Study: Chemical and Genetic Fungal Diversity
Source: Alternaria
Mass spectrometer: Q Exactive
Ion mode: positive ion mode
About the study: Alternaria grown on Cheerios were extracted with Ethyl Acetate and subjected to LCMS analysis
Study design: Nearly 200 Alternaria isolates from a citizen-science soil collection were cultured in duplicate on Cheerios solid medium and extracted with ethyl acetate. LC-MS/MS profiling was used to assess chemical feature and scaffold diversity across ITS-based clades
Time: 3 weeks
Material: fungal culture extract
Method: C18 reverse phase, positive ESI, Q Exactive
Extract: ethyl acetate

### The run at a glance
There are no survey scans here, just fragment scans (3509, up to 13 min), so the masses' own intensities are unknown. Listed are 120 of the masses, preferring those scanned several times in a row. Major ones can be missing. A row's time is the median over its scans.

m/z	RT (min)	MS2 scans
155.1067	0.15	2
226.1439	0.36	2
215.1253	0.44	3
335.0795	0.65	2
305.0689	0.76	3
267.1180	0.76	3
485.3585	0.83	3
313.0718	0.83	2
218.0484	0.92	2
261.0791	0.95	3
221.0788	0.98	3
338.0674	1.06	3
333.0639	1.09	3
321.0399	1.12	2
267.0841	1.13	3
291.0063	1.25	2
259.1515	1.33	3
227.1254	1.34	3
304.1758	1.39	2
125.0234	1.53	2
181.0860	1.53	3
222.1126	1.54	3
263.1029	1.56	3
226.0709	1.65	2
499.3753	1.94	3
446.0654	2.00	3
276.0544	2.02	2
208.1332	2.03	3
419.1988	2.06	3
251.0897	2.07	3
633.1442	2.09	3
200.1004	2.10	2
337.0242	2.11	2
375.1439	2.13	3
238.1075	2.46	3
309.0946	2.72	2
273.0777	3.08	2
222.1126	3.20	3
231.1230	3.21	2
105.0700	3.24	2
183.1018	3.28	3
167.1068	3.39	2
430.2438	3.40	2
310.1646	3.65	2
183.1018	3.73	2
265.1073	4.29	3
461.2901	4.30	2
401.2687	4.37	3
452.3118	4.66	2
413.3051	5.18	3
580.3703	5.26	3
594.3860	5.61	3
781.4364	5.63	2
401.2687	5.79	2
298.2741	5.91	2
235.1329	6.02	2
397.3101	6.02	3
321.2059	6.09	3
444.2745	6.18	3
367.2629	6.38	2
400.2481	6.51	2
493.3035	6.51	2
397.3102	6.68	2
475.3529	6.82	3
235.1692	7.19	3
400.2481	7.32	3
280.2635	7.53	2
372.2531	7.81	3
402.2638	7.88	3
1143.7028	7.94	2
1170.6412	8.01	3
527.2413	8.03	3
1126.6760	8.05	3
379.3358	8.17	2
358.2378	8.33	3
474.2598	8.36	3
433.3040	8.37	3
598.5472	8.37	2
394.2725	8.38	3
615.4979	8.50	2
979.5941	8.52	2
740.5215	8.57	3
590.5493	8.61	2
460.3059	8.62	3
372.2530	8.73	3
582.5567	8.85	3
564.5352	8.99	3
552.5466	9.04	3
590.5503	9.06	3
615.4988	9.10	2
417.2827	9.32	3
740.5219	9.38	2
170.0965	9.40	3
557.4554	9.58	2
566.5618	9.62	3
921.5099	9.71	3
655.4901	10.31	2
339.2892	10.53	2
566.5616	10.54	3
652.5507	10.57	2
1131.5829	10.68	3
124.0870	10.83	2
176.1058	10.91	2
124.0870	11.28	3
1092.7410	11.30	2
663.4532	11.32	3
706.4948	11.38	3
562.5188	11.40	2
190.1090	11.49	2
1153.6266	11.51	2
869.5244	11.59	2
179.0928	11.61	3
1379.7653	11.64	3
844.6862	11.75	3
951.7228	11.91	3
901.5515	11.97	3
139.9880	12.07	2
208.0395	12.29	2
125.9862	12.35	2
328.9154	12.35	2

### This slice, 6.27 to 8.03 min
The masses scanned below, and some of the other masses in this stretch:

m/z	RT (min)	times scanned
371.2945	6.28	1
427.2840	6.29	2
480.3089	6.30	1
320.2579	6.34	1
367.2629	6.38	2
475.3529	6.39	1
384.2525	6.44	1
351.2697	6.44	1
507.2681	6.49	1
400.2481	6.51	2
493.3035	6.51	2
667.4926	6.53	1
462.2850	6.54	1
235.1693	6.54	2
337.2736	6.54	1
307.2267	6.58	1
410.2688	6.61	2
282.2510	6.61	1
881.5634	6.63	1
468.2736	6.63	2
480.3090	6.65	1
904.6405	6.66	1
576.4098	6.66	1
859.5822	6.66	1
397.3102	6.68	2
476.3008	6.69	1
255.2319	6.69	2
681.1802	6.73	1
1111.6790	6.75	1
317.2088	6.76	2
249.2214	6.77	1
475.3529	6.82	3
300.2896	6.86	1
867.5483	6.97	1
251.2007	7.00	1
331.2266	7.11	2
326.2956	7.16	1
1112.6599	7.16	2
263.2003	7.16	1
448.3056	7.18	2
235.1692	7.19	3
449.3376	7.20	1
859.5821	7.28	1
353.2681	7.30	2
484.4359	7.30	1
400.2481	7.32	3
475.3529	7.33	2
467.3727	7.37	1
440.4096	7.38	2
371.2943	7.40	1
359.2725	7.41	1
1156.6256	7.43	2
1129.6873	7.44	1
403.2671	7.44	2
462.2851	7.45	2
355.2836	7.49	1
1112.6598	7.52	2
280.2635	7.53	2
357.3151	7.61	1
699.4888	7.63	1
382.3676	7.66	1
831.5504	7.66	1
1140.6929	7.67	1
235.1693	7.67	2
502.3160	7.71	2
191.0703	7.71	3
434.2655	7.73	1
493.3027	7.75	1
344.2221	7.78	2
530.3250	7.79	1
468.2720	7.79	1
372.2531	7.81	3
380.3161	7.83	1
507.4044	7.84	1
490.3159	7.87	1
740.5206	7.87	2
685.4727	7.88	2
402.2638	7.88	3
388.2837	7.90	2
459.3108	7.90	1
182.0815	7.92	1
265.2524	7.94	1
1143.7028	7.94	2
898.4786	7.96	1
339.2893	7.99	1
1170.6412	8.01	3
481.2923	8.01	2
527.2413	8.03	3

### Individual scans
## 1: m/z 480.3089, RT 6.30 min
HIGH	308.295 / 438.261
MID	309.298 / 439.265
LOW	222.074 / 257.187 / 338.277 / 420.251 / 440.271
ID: Tentative composition C23H47NO7P+. (p = 0.65).
Candidates for C23H46NO7P [M+H]+, with the chance of each: GP-NAE 18:1, CCCCCCCCC=CCCCCCCCC(=O)NCCOP(=O)(O)OCC(O)CO 0.50 | not listed 0.50
Peak assignments: 438.261 C20H41NO7P+ (C3H6 lost) | 308.295 C20H38NO+ (C3H9O6P lost)

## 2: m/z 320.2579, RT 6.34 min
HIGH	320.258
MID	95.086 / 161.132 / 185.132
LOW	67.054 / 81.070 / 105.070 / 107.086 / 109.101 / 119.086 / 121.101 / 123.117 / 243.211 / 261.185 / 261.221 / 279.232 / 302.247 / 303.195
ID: The ion is C20H34NO2+. (p = 0.97).
Peak assignments: 320.258 precursor | 279.232 C18H31O2+ (C2H3N lost) | 261.221 C18H29O+ (C2H5NO lost) | 261.185 C17H25O2+ (C3H9N lost) | 243.211 C18H27+ (C2H7NO2 lost) | 161.132 C12H17+ (C8H17NO2 lost) | 123.117 C9H15+ (C11H19NO2 lost) | 119.086 C9H11+ | 109.101 C8H13+ | 107.086 C8H11+ | 105.070 C8H9+ | 95.086 C7H11+ | 81.070 C6H9+ | 67.054 C5H7+

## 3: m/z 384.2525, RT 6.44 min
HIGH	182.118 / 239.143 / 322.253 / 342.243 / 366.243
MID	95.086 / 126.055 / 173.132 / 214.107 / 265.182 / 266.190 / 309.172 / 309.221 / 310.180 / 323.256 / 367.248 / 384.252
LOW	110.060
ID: Tentative composition C24H34NO3+. (p = 0.81).
Peak assignments: 384.252 precursor | 366.243 C24H32NO2+ (H2O lost) | 342.243 C22H32NO2+ (C2H2O lost) | 322.253 C23H32N+ (CH2O3 lost) | 310.180 C20H24NO2+ (C4H10O lost) | 309.221 C22H29O+ (C2H5NO2 lost) | 309.172 C20H23NO2+• | 266.190 C19H24N+ (C5H10O3 lost) | 265.182 C19H23N+• | 239.143 C17H19O+ (C7H15NO2 lost) | 182.118 C10H16NO2+ | 173.132 C13H17+ | 126.055 C6H8NO2+ | 110.060 C6H8NO+ | 95.086 C7H11+

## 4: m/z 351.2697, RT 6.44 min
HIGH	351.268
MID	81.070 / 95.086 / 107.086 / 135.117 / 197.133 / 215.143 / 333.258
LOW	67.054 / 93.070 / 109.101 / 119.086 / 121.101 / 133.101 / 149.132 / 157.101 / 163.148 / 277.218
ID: Tentative composition C25H35O+. (p = 0.80).
Peak assignments: 351.268 precursor | 333.258 C25H33+ (H2O lost) | 215.143 C15H19O+ (C10H16 lost) | 197.133 C15H17+ (C10H18O lost) | 163.148 C12H19+ (C13H16O lost) | 157.101 C12H13+ (C13H22O lost) | 149.132 C11H17+ | 135.117 C10H15+ | 133.101 C10H13+ | 119.086 C9H11+ | 109.101 C8H13+ | 107.086 C8H11+ | 95.086 C7H11+ | 93.070 C7H9+ | 81.070 C6H9+ | 67.054 C5H7+

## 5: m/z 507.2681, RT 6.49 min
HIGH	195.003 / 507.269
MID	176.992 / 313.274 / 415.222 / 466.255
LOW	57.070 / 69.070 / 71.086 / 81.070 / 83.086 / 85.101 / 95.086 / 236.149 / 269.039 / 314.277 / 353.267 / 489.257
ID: Lipid LPG 16:0 (C22H45O9P, [M+Na]+); chains and positions are not fixed. (p = 0.90).
Peak assignments: 507.269 precursor | 415.222 C19H37NaO6P+ (C3H8O3 lost) | 353.267 C19H38NaO4+ (C3H7O5P lost) | 313.274 C19H37O3+ (C3H8NaO6P lost) | 195.003 C3H9NaO6P+ | 176.992 C3H7NaO5P+ | 95.086 C7H11+ | 85.101 C6H13+ | 83.086 C6H11+ | 81.070 C6H9+ | 71.086 C5H11+ | 69.070 C5H9+ | 57.070 C4H9+

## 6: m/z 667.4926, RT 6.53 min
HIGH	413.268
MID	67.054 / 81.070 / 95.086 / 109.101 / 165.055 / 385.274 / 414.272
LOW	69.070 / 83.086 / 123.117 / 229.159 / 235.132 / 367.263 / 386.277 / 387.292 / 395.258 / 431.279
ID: Level 4: C42H66O6 | [M+H]+.
Peak assignments: 431.279 C26H39O5+ | 413.268 C26H37O4+ | 395.258 C26H35O3+ | 385.274 C25H37O3+ | 367.263 C25H35O2+ | 235.132 C14H19O3+ | 229.159 C16H21O+ | 165.055 C9H9O3+ | 123.117 C9H15+ | 109.101 C8H13+ | 95.086 C7H11+ | 83.086 C6H11+ | 81.070 C6H9+ | 69.070 C5H9+ | 67.054 C5H7+

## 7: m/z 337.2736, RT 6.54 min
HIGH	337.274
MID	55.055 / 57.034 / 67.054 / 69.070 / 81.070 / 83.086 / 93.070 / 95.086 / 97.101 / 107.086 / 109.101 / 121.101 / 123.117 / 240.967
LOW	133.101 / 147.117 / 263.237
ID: Lipid MG 18:2 (C21H38O4, [M+H-H2O]+); chains and positions are not fixed. (p = 0.90).
Peak assignments: 337.274 precursor | 263.237 C18H31O+ (C3H6O2 lost) | 147.117 C11H15+ (C10H22O3 lost) | 133.101 C10H13+ | 123.117 C9H15+ | 109.101 C8H13+ | 107.086 C8H11+ | 97.101 C7H13+ | 95.086 C7H11+ | 93.070 C7H9+ | 83.086 C6H11+ | 81.070 C6H9+ | 69.070 C5H9+ | 67.054 C5H7+ | 57.034 C3H5O+ | 55.055 C4H7+

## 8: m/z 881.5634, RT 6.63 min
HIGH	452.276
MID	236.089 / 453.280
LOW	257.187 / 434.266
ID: [2M+Na]+ of C26H39NO4; a weak lead is Antibiotic PF 1052, CCC(C)C1C(=O)C(=C(O)C2C3C(C)CC(C)CC3C=CC2C2(C)OC2C)C(=O)N1C or something close to it. This ion alone may not settle the call. (p = 0.60).
Peak assignments: 452.276 C26H39NNaO4+ | 434.266 C26H37NNaO3+ | 257.187 C16H26NaO+ | 236.089 C10H15NNaO4+

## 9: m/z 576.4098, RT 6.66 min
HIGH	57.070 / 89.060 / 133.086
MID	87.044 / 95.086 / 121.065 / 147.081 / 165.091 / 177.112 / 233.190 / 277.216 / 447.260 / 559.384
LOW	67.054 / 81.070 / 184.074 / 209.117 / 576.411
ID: The ion is C30H58NO9+. (p = 1.00).
Peak assignments: 576.411 precursor | 559.384 C30H55O9+ (NH3 lost) | 447.260 C22H39O9+ (C8H19N lost) | 277.216 C18H29O2+ | 233.190 C16H25O+ | 209.117 C12H17O3+ | 177.112 C8H17O4+ | 165.091 C10H13O2+ | 147.081 C10H11O+ | 133.086 C6H13O3+ | 121.065 C8H9O+ | 95.086 C7H11+ | 89.060 C4H9O2+ | 87.044 C4H7O2+ | 81.070 C6H9+ | 67.054 C5H7+ | 57.070 C4H9+

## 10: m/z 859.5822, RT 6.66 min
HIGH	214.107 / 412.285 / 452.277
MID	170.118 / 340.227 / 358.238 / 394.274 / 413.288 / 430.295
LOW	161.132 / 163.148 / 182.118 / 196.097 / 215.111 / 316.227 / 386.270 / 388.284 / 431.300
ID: Elutes with scan 8, and the two masses fit one molecule, C26H39NO4, as [2M+Na]+ there and [2M+H]+ here. The ion is then C52H79N2O8+.
Peak assignments: 452.277 C25H40O7+• | 430.295 C26H40NO4+ | 412.285 C26H38NO3+ | 394.274 C26H36NO2+ | 388.284 C24H38NO3+ | 386.270 C24H36NO3+ | 358.238 C22H32NO3+ | 340.227 C22H30NO2+ | 316.227 C20H30NO2+ | 214.107 C10H16NO4+ | 196.097 C10H14NO3+ | 182.118 C10H16NO2+ | 170.118 C9H16NO2+ | 163.148 C12H19+ | 161.132 C12H17+

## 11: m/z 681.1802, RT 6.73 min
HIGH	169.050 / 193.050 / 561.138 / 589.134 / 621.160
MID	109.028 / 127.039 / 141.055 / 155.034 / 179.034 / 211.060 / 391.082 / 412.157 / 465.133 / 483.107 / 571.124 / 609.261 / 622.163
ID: C34H33O15+; most likely C34H32O15 as [M+H]+. No structure assigned. (p = 0.93).
Candidates for C34H32O15 [M+H]+, with the chance of each: COC(=O)C12Oc3c(c(O)cc(C)c3-c3ccc4c(c3O)C(=O)C3C(=O)CC(C)C(O)C3(C(=O)OC)O4)C(=O)C1C(=O)CCC2OC(C)=O 0.20 | COC(=O)C12Oc3cc(C)c(-c4ccc(O)c5c4OC4(C(=O)OC)C(C(=O)CC(C)C4OC(C)=O)C5=O)c(O)c3C(=O)C1C(=O)CCC2O 0.11 | not listed 0.69
Peak assignments: 621.160 C32H29O13+ (C2H4O2 lost) | 589.134 C31H25O12+ (C3H8O3 lost) | 571.124 C31H23O11+ | 561.138 C30H25O11+ (C4H8O4 lost) | 483.107 C28H19O8+ (C6H14O7 lost) | 465.133 C29H21O6+ | 391.082 C22H15O7+ | 211.060 C10H11O5+ | 193.050 C10H9O4+ | 179.034 C9H7O4+ | 169.050 C8H9O4+ | 155.034 C7H7O4+ | 141.055 C7H9O3+ | 127.039 C6H7O3+ | 109.028 C6H5O2+

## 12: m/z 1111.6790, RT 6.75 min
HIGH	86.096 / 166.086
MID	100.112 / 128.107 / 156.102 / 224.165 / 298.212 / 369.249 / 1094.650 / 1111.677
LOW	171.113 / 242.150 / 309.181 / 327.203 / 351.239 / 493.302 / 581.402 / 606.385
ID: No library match. No confident formula. By mass alone: 171.113 C8H15N2O2+, 156.102 C8H14NO2+, 128.107 C7H14NO+, 100.112 C6H14N+, 86.096 C5H12N+. Often a marker: 86.096 (leucine or isoleucine immonium); isomers are possible.

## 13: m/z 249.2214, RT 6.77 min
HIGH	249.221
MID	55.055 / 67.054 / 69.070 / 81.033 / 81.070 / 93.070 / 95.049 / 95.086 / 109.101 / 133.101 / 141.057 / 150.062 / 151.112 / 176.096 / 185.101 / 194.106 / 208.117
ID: The ion is C17H29O+. (p = 0.99).
Peak assignments: 249.221 precursor | 151.112 C10H15O+ (C7H14 lost) | 133.101 C10H13+ (C7H16O lost) | 109.101 C8H13+ (C9H16O lost) | 95.086 C7H11+ (C10H18O lost) | 95.049 C6H7O+ (C11H22 lost) | 93.070 C7H9+ (C10H20O lost) | 81.070 C6H9+ (C11H20O lost) | 81.033 C5H5O+ (C12H24 lost) | 69.070 C5H9+ (C12H20O lost) | 67.054 C5H7+ (C12H22O lost) | 55.055 C4H7+ (C13H22O lost)

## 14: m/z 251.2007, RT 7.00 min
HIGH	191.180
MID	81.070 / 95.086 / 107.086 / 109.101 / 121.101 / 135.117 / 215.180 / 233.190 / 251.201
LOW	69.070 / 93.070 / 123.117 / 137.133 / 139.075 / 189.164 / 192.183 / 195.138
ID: [M+H]+ of Sclareolide (C16H26O2); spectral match. CC1(C)CCCC2(C)C1CCC1(C)OC(=O)CC12.
Peak assignments: 251.201 precursor | 233.190 C16H25O+ (H2O lost) | 215.180 C16H23+ (2 H2O lost) | 195.138 C12H19O2+ (C4H8 lost) | 191.180 C14H23+ (C2H4O2 lost) | 189.164 C14H21+ (C2H6O2 lost) | 139.075 C8H11O2+ (C8H16 lost) | 137.133 C10H17+ (C6H10O2 lost) | 135.117 C10H15+ (C6H12O2 lost) | 123.117 C9H15+ (C7H12O2 lost) | 109.101 C8H13+ (C8H14O2 lost) | 107.086 C8H11+ (C8H16O2 lost) | 95.086 C7H11+ (C9H16O2 lost) | 93.070 C7H9+ (C9H18O2 lost) | 81.070 C6H9+ (C10H18O2 lost) | 69.070 C5H9+ (C11H18O2 lost)

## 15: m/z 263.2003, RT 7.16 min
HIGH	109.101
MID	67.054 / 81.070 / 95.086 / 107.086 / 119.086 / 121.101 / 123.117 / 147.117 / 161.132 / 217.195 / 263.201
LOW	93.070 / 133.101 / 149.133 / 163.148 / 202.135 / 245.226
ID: The ion is C17H27O2+. (p = 1.00). Likely class: Fatty Acyls.
Peak assignments: 263.201 precursor | 217.195 C16H25+ (CH2O2 lost) | 163.148 C12H19+ (C5H8O2 lost) | 161.132 C12H17+ (C5H10O2 lost) | 149.133 C11H17+ (C6H10O2 lost) | 147.117 C11H15+ (C6H12O2 lost) | 133.101 C10H13+ (C7H14O2 lost) | 123.117 C9H15+ (C8H12O2 lost) | 119.086 C9H11+ (C8H16O2 lost) | 109.101 C8H13+ (C9H14O2 lost) | 107.086 C8H11+ (C9H16O2 lost) | 95.086 C7H11+ (C10H16O2 lost) | 93.070 C7H9+ (C10H18O2 lost) | 81.070 C6H9+ (C11H18O2 lost) | 67.054 C5H7+ (C12H20O2 lost)

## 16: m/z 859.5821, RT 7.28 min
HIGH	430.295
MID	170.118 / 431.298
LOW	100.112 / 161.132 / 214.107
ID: [2M+H]+ of C26H39NO4; best candidate, uncertain: CCC(C)c1c(O)c(C(=O)C2C3C(C)CC(C)CC3C=CC2C2(C)OC2C)c(O)n1C. This ion alone may not settle the call. (p = 0.59).
Peak assignments: 430.295 C26H40NO4+ | 170.118 C9H16NO2+

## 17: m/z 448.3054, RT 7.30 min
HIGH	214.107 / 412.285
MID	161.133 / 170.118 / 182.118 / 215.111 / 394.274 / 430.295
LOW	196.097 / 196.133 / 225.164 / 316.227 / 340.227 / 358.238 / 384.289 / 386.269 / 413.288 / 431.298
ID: The ion is C26H42NO5+. (p = 1.00).
Peak assignments: 430.295 C26H40NO4+ (H2O lost) | 412.285 C26H38NO3+ (2 H2O lost) | 394.274 C26H36NO2+ (3 H2O lost) | 386.269 C24H36NO3+ (C2H6O2 lost) | 384.289 C25H38NO2+ (CH2O2 + H2O lost) | 358.238 C22H32NO3+ (C4H10O2 lost) | 316.227 C20H30NO2+ (C6H12O3 lost) | 225.164 C17H21+ | 214.107 C10H16NO4+ | 196.133 C11H18NO2+ | 196.097 C10H14NO3+ | 182.118 C10H16NO2+ | 170.118 C9H16NO2+ | 161.133 C12H17+

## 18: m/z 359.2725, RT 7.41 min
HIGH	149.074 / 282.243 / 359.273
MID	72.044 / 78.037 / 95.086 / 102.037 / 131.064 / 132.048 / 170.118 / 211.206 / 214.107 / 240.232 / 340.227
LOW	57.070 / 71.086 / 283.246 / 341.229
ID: C19H39N2O2S+; most likely C19H38N2O2S as [M+H]+. No structure assigned. (p = 0.91).
Candidates for C19H38N2O2S [M+H]+, with the chance of each: CCCCCCCCCCCCCC(=O)NCCC(=O)NCCS (in silico) 0.20 | not listed 0.80
Peak assignments: 359.273 precursor | 282.243 C17H32NO2+ (C2H7NS lost) | 240.232 C15H30NO+ (C4H9NOS lost) | 211.206 C14H27O+ (C5H12N2OS lost) | 170.118 C9H16NO2+ (C10H23NS lost) | 149.074 C5H13N2OS+ | 132.048 C5H10NOS+ | 131.064 C5H11N2S+ | 102.037 C4H8NS+ | 95.086 C7H11+ | 78.037 C2H8NS+ | 72.044 C3H6NO+ | 71.086 C5H11+ | 57.070 C4H9+

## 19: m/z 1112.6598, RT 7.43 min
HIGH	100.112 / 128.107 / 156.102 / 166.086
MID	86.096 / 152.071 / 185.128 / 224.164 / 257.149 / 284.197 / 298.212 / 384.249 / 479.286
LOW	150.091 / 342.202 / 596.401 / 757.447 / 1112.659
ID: [M+H]+ of C56H89N9O14; a weak lead is CCC(C)C1C(=O)N(C)C(C(C)CC)C(=O)NCC(=O)N(C)C(C(C)C)C(=O)NC(Cc2ccc(O)cc2)C(=O)OC(C)C(=O)N2CCCCC2C(=O)N(C)C(C(C)C)C(=O)NC(C(C)C)C(=O)N(C)C(CC(=O)O)C(=O)N1C or something close to it. (p = 0.52).
Peak assignments: 1112.659 precursor | 384.249 C19H34N3O5+ | 342.202 C16H28N3O5+ | 298.212 C15H28N3O3+ | 284.197 C14H26N3O3+ | 257.149 C12H21N2O4+ | 224.164 C13H22NO2+ | 185.128 C9H17N2O2+ | 166.086 C9H12NO2+ | 156.102 C8H14NO2+ | 152.071 C8H10NO2+ | 150.091 C9H12NO+ | 128.107 C7H14NO+ | 100.112 C6H14N+ | 86.096 C5H12N+

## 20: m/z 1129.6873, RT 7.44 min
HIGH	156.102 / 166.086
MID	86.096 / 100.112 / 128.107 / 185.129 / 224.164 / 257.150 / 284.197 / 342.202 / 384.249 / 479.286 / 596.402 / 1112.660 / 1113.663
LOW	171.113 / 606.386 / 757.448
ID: Appears at about the same time as scan 19, and the two masses fit one molecule, C56H89N9O14, as [M+H]+ there and [M+NH4]+ here. The ion is then C56H93N10O14+.
Peak assignments: 1112.660 C56H90N9O14+ (NH3 lost) | 384.249 C19H34N3O5+ | 342.202 C16H28N3O5+ | 284.197 C14H26N3O3+ | 257.150 C12H21N2O4+ | 224.164 C13H22NO2+ | 185.129 C9H17N2O2+ | 171.113 C8H15N2O2+ | 166.086 C9H12NO2+ | 156.102 C8H14NO2+ | 128.107 C7H14NO+ | 100.112 C6H14N+ | 86.096 C5H12N+

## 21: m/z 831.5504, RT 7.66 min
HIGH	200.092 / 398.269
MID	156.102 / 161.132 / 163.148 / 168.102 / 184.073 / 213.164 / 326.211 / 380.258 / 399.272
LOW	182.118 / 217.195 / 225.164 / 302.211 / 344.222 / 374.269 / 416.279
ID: The ion is C50H75N2O8+. This ion alone may not settle the call. (p = 0.90).
Peak assignments: 416.279 C25H38NO4+ | 398.269 C25H36NO3+ | 380.258 C25H34NO2+ | 374.269 C23H36NO3+ | 344.222 C21H30NO3+ | 326.211 C21H28NO2+ | 302.211 C19H28NO2+ | 225.164 C17H21+ | 217.195 C16H25+ | 213.164 C16H21+ | 200.092 C9H14NO4+ | 182.118 C10H16NO2+ | 168.102 C9H14NO2+ | 163.148 C12H19+ | 161.132 C12H17+ | 156.102 C8H14NO2+

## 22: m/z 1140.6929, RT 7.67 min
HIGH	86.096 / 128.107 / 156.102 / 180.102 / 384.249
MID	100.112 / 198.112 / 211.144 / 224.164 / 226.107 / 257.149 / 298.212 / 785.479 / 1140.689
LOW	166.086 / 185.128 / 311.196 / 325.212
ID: [M+H]+ of C58H93N9O14; a weak lead is Clavariopsin D, CCC(C)C1C(O)=NCC(=O)N(C)C(C(C)C)C(O)=NC(Cc2ccc(OC)cc2)C(=O)OC(C(C)C)C(=O)N2CCCCC2C(=O)N(C)C(C(C)C)C(O)=NC(C(C)C)C(=O)N(C)C(CC(=O)O)C(=O)N(C)C(C(C)C)C(=O)N1C or something close to it. (p = 0.52).
Peak assignments: 1140.689 precursor | 384.249 C19H34N3O5+ | 325.212 C17H29N2O4+ | 311.196 C16H27N2O4+ | 298.212 C15H28N3O3+ | 257.149 C12H21N2O4+ | 226.107 C11H16NO4+ | 224.164 C13H22NO2+ | 211.144 C11H19N2O2+ | 198.112 C10H16NO3+ | 185.128 C9H17N2O2+ | 180.102 C10H14NO2+ | 166.086 C9H12NO2+ | 156.102 C8H14NO2+ | 128.107 C7H14NO+ | 100.112 C6H14N+ | 86.096 C5H12N+

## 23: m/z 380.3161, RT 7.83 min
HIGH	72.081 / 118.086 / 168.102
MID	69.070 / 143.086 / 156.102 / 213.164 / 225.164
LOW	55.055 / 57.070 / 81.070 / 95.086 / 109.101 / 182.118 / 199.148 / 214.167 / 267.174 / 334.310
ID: A weak lead: FA 18:2 amide of norvaline, C23H41NO3, [M+H]+. (p = 0.50).
Peak assignments: 334.310 C22H40NO+ (CH2O2 lost) | 199.148 C15H19+ | 182.118 C10H16NO2+ (C13H26O lost) | 168.102 C9H14NO2+ | 156.102 C8H14NO2+ | 143.086 C11H11+ | 118.086 C5H12NO2+ | 109.101 C8H13+ | 95.086 C7H11+ | 81.070 C6H9+ | 72.081 C4H10N+ | 69.070 C5H9+ | 57.070 C4H9+ | 55.055 C4H7+

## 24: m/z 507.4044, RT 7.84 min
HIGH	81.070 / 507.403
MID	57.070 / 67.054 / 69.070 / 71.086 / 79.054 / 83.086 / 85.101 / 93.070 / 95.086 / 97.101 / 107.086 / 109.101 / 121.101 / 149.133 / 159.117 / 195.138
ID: Tentative composition C31H55O5+.
Peak assignments: 507.403 precursor | 195.138 C12H19O2+ | 159.117 C12H15+ | 149.133 C11H17+ | 109.101 C8H13+ | 107.086 C8H11+ | 97.101 C7H13+ | 95.086 C7H11+ | 93.070 C7H9+ | 85.101 C6H13+ | 83.086 C6H11+ | 81.070 C6H9+ | 79.054 C6H7+ | 71.086 C5H11+ | 69.070 C5H9+ | 67.054 C5H7+ | 57.070 C4H9+

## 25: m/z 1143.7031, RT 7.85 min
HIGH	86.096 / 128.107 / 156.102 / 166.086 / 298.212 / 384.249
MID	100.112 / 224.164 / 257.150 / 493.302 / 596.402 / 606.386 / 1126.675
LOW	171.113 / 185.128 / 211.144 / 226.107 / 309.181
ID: [M+NH4]+ of C57H91N9O14; a weak lead is SDZ 90-215, CCC(C)C1C(=O)N(C)C(C(C)CC)C(=O)NCC(=O)N(C)C(C(C)C)C(=O)NC(Cc2ccc(OC)cc2)C(=O)OC(C)C(=O)N2CCCCC2C(=O)N(C)C(C(C)C)C(=O)NC(C(C)C)C(=O)N(C)C(CC(=O)O)C(=O)N1C or something close to it. (p = 0.51).
Candidates for C57H91N9O14 [M+NH4]+, with the chance of each: SDZ 90-215, CCC(C)C1C(=O)N(C)C(C(C)CC)C(=O)NCC(=O)N(C)C(C(C)C)C(=O)NC(Cc2ccc(OC)cc2)C(=O)OC(C)C(=O)N2CCCCC2C(=O)N(C)C(C(C)C)C(=O)NC(C(C)C)C(=O)N(C)C(CC(=O)O)C(=O)N1C 0.38 | not listed 0.62
Peak assignments: 1126.675 C57H92N9O14+ (NH3 lost) | 384.249 C19H34N3O5+ | 309.181 C16H25N2O4+ | 298.212 C15H28N3O3+ | 257.150 C12H21N2O4+ | 226.107 C11H16NO4+ | 224.164 C13H22NO2+ | 211.144 C11H19N2O2+ | 185.128 C9H17N2O2+ | 171.113 C8H15N2O2+ | 166.086 C9H12NO2+ | 156.102 C8H14NO2+ | 128.107 C7H14NO+ | 100.112 C6H14N+ | 86.096 C5H12N+

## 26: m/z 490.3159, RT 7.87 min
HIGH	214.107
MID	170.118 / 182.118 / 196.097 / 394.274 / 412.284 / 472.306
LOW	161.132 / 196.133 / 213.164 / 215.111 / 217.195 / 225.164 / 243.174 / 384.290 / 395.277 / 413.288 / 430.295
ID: The ion is best explained as C28H44NO6+.
Peak assignments: 472.306 C28H42NO5+ (H2O lost) | 430.295 C26H40NO4+ (C2H4O2 lost) | 412.284 C26H38NO3+ (C2H6O3 lost) | 394.274 C26H36NO2+ | 243.174 C17H23O+ | 214.107 C10H16NO4+ | 196.133 C11H18NO2+ | 196.097 C10H14NO3+ | 182.118 C10H16NO2+ | 170.118 C9H16NO2+

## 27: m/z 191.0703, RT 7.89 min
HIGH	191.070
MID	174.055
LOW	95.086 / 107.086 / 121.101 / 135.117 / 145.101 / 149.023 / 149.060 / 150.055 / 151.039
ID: Likely calcium adduct ion: CaC5H15N2O3+. (p = 0.57)

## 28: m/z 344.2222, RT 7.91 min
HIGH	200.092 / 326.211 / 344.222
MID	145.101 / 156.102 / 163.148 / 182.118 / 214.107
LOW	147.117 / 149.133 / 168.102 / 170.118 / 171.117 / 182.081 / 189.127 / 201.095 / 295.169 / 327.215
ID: C21H30NO3+; most likely C21H29NO3 as [M+H]+. No structure assigned. (p = 0.77).
Peak assignments: 344.222 precursor | 326.211 C21H28NO2+ (H2O lost) | 295.169 C20H23O2+ | 189.127 C13H17O+ (C8H13NO2 lost) | 182.118 C10H16NO2+ (C11H14O lost) | 182.081 C9H12NO3+ (C12H18 lost) | 171.117 C13H15+ (C8H15NO3 lost) | 170.118 C9H16NO2+ (C12H14O lost) | 168.102 C9H14NO2+ (C12H16O lost) | 163.148 C12H19+ (C9H11NO3 lost) | 156.102 C8H14NO2+ (C13H16O lost) | 149.133 C11H17+ (C10H13NO3 lost) | 147.117 C11H15+ (C10H15NO3 lost) | 145.101 C11H13+ (C10H17NO3 lost)

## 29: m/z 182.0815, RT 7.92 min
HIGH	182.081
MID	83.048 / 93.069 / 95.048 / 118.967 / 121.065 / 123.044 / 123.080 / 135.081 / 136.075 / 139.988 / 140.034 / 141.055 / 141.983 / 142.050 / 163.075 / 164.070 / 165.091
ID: The ion is C9H12NO3+.

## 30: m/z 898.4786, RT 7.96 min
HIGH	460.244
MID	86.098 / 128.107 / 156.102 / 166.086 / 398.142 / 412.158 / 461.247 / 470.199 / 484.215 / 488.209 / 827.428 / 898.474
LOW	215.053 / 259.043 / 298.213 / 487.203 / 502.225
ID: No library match. No confident formula. By mass alone: 156.102 C8H14NO2+, 128.107 C7H14NO+.

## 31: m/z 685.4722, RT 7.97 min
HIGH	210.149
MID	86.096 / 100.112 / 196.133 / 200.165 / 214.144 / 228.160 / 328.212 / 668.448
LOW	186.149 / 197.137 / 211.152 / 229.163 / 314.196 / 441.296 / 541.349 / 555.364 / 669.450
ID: C35H65N4O9+; most likely C35H61N3O9 as [M+NH4]+. No structure assigned. (p = 1.00).
Candidates for C35H61N3O9 [M+NH4]+, with the chance of each: Enniatin A1, CCC(C)C1C(=O)OC(C(C)C)C(=O)N(C)C(C(C)CC)C(=O)OC(C(C)C)C(=O)N(C)C(C(C)C)C(=O)OC(C(C)C)C(=O)N1C 0.10 | CCC(C)C1C(=O)OC(C(C)C)C(=O)N(C)C(CC(C)C)C(=O)OC(C(C)C)C(=O)N(C)C(C(C)C)C(=O)OC(C(C)C)C(=O)N1C 0.03 | not listed 0.87
Peak assignments: 668.448 C35H62N3O9+ (NH3 lost) | 541.349 C28H49N2O8+ (C7H16N2O lost) | 441.296 C23H41N2O6+ | 328.212 C17H30NO5+ | 314.196 C16H28NO5+ | 228.160 C12H22NO3+ | 214.144 C11H20NO3+ | 210.149 C12H20NO2+ | 200.165 C11H22NO2+ | 196.133 C11H18NO2+ | 186.149 C10H20NO2+ | 100.112 C6H14N+ | 86.096 C5H12N+

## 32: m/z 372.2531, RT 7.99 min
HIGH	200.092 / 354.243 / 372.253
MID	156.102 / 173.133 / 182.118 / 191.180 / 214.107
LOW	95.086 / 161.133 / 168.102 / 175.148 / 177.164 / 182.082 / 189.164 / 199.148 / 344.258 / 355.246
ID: C23H34NO3+; most likely C23H33NO3 as [M+H]+. No structure assigned. This scan alone may not settle the call. (p = 0.78).
Peak assignments: 372.253 precursor | 354.243 C23H32NO2+ (H2O lost) | 344.258 C22H34NO2+ (CO lost) | 199.148 C15H19+ (C8H15NO3 lost) | 191.180 C14H23+ (C9H11NO3 lost) | 189.164 C14H21+ (C9H13NO3 lost) | 182.118 C10H16NO2+ (C13H18O lost) | 182.082 C9H12NO3+ (C14H22 lost) | 177.164 C13H21+ (C10H13NO3 lost) | 175.148 C13H19+ (C10H15NO3 lost) | 173.133 C13H17+ (C10H17NO3 lost) | 168.102 C9H14NO2+ | 161.133 C12H17+ | 156.102 C8H14NO2+ | 95.086 C7H11+

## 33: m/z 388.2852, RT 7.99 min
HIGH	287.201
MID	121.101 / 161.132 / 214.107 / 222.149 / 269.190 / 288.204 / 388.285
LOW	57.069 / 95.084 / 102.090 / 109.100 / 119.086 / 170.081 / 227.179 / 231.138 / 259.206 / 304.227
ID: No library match. Candidate ion formulas, none certain: C24H38NO3+ 0.26. By mass alone: 170.081 C8H12NO3+, 161.132 C12H17+, 119.086 C9H11+.

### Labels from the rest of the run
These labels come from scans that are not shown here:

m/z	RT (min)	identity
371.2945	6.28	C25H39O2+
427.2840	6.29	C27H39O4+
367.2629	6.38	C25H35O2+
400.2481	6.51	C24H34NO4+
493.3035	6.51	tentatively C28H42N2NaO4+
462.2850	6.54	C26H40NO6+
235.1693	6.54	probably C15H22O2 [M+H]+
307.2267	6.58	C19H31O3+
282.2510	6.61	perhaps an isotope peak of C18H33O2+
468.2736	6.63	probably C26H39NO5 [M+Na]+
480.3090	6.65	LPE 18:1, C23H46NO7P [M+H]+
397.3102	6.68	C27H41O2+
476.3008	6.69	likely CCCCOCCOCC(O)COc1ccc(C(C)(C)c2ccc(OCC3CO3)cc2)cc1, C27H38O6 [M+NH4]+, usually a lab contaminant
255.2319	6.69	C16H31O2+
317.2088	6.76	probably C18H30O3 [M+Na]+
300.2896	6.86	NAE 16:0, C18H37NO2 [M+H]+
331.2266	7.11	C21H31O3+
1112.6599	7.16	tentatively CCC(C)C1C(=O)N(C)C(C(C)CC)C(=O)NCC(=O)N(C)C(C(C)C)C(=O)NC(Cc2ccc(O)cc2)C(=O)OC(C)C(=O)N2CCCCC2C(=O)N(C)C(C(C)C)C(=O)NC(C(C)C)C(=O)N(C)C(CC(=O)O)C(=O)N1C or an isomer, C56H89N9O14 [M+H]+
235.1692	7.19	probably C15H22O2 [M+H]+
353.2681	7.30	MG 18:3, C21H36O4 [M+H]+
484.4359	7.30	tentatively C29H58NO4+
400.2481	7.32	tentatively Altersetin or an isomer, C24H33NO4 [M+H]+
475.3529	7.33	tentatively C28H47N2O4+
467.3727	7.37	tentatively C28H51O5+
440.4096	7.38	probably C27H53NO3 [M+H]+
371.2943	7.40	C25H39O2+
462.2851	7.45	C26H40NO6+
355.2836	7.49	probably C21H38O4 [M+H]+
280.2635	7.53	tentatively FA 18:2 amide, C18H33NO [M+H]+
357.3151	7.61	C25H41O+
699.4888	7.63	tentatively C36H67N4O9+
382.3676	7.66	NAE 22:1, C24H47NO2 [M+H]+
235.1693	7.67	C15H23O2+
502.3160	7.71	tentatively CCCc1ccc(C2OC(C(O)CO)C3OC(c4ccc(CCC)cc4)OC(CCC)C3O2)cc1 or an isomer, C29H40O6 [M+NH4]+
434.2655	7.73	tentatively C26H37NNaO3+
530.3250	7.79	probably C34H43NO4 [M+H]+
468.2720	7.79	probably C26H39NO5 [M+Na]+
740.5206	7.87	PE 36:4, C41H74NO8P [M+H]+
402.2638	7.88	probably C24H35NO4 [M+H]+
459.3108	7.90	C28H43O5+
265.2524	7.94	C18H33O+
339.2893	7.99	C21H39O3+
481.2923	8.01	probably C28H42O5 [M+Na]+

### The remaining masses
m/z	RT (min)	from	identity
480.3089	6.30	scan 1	tentatively C23H47NO7P+
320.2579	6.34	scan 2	C20H34NO2+
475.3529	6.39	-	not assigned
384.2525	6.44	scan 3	tentatively C24H34NO3+
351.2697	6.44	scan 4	tentatively C25H35O+
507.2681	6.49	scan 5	LPG 16:0, C22H45O9P [M+Na]+
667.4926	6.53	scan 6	probably C42H66O6 [M+H]+
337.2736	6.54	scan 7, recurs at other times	MG 18:2, C21H38O4 [M+H-H2O]+ (perhaps background, or a peak's tail)
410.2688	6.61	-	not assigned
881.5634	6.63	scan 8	tentatively Antibiotic PF 1052 or an isomer, C26H39NO4 [2M+Na]+
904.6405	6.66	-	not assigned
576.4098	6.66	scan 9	C30H58NO9+
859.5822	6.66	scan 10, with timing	probably [2M+H]+ of the molecule that gives 881.5634 (tentatively Antibiotic PF 1052 or an isomer)
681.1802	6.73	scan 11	probably C34H32O15 [M+H]+
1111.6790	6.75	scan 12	not assigned
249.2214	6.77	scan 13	C17H29O+
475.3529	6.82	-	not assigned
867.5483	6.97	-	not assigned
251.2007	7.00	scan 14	putatively Sclareolide, C16H26O2 [M+H]+
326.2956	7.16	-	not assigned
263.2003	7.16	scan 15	C17H27O2+
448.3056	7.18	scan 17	C26H42NO5+
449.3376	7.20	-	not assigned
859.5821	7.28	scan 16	tentatively CCC(C)c1c(O)c(C(=O)C2C3C(C)CC(C)CC3C=CC2C2(C)OC2C)c(O)n1C, C26H39NO4 [2M+H]+
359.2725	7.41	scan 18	probably C19H38N2O2S [M+H]+
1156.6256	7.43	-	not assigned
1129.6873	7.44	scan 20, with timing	probably [M+NH4]+ of the molecule that gives 1112.6598 (C56H89N9O14)
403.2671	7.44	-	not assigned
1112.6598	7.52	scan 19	tentatively CCC(C)C1C(=O)N(C)C(C(C)CC)C(=O)NCC(=O)N(C)C(C(C)C)C(=O)NC(Cc2ccc(O)cc2)C(=O)OC(C)C(=O)N2CCCCC2C(=O)N(C)C(C(C)C)C(=O)NC(C(C)C)C(=O)N(C)C(CC(=O)O)C(=O)N1C or an isomer, C56H89N9O14 [M+H]+
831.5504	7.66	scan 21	probably C50H75N2O8+
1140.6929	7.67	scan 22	tentatively Clavariopsin D or an isomer, C58H93N9O14 [M+H]+
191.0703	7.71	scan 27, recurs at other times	probably a calcium adduct ion (perhaps background, or a peak's tail)
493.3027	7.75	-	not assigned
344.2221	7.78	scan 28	probably C21H29NO3 [M+H]+
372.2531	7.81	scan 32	probably C23H33NO3 [M+H]+
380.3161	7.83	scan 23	tentatively FA 18:2 amide of norvaline, C23H41NO3 [M+H]+
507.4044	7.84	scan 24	tentatively C31H55O5+
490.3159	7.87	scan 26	C28H44NO6+
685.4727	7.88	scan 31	probably C35H61N3O9 [M+NH4]+
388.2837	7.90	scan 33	not assigned
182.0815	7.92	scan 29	probably C9H12NO3+
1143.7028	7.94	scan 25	tentatively SDZ 90-215 or an isomer, C57H91N9O14 [M+NH4]+
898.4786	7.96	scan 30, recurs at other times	not assigned (perhaps background, or a peak's tail)
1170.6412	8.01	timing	probably [M+2Na-H]+ of the molecule that gives 1143.7028 (tentatively SDZ 90-215 or an isomer)
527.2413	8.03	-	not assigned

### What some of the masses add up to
- At 6.63 min, 2 masses probably come from one molecule, tentatively Antibiotic PF 1052 or an isomer (C26H39NO4): 881.5634 [2M+Na]+ and 859.5822 [2M+H]+.
- At 7.52 min, 2 masses probably come from one molecule, tentatively CCC(C)C1C(=O)N(C)C(C(C)CC)C(=O)NCC(=O)N(C)C(C(C)C)C(=O)NC(Cc2ccc(O)cc2)C(=O)OC(C)C(=O)N2CCCCC2C(=O)N(C)C(C(C)C)C(=O)NC(C(C)C)C(=O)N(C)C(CC(=O)O)C(=O)N1C or an isomer (C56H89N9O14): 1112.6598 [M+H]+ and 1129.6873 [M+NH4]+.
- At 7.94 min, 2 masses probably come from one molecule, tentatively SDZ 90-215 or an isomer (C57H91N9O14): 1143.7028 [M+NH4]+ and 1170.6412 [M+2Na-H]+.